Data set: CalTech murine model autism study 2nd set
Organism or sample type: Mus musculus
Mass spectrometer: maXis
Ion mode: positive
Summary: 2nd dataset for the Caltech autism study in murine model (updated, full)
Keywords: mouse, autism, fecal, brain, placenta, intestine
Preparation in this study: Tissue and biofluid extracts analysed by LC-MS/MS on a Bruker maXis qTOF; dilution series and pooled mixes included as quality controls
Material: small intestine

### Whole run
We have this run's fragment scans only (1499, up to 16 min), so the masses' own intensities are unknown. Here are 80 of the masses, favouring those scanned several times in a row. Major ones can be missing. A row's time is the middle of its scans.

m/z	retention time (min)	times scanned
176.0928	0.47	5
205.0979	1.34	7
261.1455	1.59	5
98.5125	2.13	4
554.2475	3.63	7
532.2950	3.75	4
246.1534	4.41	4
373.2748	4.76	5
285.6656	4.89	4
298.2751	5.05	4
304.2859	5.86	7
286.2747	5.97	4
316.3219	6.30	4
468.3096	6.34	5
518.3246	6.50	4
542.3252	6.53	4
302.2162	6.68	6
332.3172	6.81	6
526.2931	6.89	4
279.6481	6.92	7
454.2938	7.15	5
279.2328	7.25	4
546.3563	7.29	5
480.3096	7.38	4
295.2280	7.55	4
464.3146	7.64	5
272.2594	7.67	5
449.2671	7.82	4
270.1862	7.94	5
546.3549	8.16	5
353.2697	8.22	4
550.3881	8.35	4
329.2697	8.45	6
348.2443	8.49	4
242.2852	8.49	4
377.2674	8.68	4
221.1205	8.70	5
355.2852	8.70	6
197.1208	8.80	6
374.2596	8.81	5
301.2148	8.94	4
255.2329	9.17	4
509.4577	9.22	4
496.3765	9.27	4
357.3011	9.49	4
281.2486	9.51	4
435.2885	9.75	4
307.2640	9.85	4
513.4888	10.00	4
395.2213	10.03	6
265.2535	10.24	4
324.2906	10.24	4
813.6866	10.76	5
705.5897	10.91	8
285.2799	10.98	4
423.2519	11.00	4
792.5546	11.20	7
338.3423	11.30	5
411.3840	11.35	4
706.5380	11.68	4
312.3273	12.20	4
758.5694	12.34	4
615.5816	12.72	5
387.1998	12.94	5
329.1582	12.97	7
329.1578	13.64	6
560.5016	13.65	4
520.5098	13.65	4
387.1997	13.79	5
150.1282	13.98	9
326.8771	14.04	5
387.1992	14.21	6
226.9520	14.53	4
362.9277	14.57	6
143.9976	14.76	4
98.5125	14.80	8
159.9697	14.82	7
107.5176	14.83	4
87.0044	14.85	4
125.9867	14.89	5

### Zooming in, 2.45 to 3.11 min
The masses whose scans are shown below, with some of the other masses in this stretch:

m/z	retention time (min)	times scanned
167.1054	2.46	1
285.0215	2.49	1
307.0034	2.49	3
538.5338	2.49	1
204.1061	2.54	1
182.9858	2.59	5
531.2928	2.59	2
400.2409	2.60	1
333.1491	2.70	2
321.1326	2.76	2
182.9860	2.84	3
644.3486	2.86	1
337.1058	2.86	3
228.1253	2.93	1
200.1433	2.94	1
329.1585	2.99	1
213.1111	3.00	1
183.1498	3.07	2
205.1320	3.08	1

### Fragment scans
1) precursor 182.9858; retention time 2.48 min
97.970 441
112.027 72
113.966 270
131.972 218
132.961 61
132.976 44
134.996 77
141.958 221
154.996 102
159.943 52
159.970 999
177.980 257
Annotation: Likely inorganic or metal-containing ion.

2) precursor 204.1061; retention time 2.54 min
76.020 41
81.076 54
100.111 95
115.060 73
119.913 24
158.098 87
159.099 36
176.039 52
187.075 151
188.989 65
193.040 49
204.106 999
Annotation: Ion formula C9H18NO2S+; adduct and structure open. A better scan would help confirm this.

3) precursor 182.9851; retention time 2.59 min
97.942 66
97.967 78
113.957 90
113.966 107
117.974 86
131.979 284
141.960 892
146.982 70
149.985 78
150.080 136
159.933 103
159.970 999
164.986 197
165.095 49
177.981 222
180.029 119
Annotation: Likely inorganic or metal-containing ion.

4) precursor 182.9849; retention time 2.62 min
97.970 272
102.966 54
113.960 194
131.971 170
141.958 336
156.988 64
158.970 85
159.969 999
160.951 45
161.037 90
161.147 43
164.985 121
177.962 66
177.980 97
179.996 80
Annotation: Likely inorganic or metal-containing ion.

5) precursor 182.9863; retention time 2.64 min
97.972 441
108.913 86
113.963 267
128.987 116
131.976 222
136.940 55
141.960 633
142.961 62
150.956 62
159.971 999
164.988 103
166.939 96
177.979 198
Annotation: Likely inorganic or metal-containing ion.

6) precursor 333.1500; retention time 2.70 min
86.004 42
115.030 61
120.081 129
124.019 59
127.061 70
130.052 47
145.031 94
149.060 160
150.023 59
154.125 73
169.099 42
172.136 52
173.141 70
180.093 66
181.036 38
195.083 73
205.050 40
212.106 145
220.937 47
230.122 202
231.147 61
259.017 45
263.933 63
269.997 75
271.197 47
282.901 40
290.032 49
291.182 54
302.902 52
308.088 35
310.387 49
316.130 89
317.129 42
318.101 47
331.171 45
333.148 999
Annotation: Fragments with one fitting formula: 120.081 C8H10N+. Commonly read as 120.081 (phenylalanine immonium), though other structures fit.

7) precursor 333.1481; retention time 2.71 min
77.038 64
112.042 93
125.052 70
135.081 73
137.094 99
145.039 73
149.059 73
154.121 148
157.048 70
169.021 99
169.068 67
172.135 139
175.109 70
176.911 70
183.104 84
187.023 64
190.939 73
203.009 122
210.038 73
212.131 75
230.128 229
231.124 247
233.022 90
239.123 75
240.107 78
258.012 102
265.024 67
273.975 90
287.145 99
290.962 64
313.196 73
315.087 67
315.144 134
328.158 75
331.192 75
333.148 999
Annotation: Fragments with one fitting formula: 135.081 C9H11O+.

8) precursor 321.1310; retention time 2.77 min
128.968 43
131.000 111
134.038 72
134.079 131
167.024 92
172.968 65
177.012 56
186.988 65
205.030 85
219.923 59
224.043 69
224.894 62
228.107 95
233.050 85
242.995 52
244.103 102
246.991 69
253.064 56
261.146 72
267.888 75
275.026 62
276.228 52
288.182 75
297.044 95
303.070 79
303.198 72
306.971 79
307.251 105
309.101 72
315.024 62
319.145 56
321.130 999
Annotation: Best ion formula, uncertain: C15H22NaO6+. Another ion of the same compound would help confirm this.

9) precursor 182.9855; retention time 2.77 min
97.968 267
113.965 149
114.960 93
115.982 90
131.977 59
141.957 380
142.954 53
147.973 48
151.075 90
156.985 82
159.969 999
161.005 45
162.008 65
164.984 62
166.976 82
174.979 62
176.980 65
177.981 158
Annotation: Likely inorganic or metal-containing ion.

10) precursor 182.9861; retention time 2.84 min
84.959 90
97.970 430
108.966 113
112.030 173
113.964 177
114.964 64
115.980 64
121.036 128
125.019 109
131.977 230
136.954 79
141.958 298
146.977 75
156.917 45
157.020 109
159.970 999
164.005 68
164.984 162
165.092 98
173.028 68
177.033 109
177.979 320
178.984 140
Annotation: Likely inorganic or metal-containing ion.

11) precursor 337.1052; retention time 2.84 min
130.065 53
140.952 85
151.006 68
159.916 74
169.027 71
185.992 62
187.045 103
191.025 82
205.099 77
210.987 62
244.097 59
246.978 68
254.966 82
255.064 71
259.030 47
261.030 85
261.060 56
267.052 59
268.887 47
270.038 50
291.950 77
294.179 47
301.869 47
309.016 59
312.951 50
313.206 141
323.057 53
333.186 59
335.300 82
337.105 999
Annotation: Best ion formula, uncertain: C18H18NaO5+. Another ion of the same compound would help confirm this.

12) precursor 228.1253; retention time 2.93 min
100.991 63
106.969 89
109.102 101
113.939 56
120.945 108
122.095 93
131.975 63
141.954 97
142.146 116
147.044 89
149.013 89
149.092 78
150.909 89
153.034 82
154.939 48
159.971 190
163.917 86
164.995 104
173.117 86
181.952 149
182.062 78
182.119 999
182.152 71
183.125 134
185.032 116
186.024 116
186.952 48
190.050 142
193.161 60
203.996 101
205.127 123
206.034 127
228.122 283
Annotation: Losses from the precursor: CH2O2 to 182.119. Fragments with one fitting formula: 109.102 C8H13+.

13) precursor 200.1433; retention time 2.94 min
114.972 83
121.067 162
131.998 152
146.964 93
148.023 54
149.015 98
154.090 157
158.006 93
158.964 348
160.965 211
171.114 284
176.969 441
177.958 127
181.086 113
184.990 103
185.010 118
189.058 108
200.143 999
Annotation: Best ion formula, uncertain: C14H18N+. A better scan would help confirm this. Much of the strong signal is not assigned to this ion.

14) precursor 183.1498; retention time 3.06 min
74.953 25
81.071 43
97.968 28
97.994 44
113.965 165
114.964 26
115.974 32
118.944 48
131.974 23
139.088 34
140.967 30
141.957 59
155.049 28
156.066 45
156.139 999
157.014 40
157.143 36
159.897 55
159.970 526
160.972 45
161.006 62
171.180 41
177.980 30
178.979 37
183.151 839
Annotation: Likely formula C10H18N2O ([M+H]+, ion C10H19N2O+).
Annotated peaks: 81.071 C6H9+ | 156.139 C9H18NO+ (loss of HCN) | 183.151 precursor

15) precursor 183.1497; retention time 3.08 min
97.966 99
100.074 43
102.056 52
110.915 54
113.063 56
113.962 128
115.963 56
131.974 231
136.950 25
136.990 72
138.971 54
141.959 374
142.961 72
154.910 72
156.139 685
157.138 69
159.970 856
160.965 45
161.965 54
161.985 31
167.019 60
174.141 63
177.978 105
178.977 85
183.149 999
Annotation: Likely formula C10H18N2O ([M+H]+, ion C10H19N2O+).

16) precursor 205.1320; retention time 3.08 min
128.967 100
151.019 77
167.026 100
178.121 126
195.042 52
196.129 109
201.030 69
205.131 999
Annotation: Comes out with scan 14, and together they fit one molecule, C10H18N2O, as [M+H]+ there and [M+Na]+ here. The ion is then C10H18N2NaO+.

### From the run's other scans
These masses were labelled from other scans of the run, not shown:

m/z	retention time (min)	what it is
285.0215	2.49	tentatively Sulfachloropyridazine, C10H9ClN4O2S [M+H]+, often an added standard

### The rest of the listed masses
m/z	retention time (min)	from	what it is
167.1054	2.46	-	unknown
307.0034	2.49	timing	probably [M+Na]+ of the molecule that gives 285.0215 (tentatively Sulfachloropyridazine), often an added standard
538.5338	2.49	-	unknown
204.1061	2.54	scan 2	probably C9H18NO2S+
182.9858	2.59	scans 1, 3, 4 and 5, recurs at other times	probably an inorganic or metal-containing ion (perhaps background, or a peak's tail)
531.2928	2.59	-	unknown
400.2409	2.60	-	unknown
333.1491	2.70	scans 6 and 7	unknown
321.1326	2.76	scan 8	tentatively C15H22NaO6+
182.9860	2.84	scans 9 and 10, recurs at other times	probably an inorganic or metal-containing ion (perhaps background, or a peak's tail)
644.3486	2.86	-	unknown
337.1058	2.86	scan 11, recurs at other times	tentatively C18H18NaO5+ (perhaps background, or a peak's tail)
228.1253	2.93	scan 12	unknown
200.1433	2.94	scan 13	tentatively C14H18N+ (the spectrum may be mixed)
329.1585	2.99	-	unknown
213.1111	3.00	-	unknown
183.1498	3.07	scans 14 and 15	probably C10H18N2O [M+H]+
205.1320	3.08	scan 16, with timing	probably [M+Na]+ of the molecule that gives 183.1498 (C10H18N2O)

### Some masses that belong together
- At 2.49 min, 2 masses probably come from one molecule, tentatively Sulfachloropyridazine (C10H9ClN4O2S), often an added standard: 285.0215 [M+H]+ and 307.0034 [M+Na]+.
- At 3.07 min, 2 masses probably come from one molecule, C10H18N2O: 183.1498 [M+H]+ and 205.1320 [M+Na]+.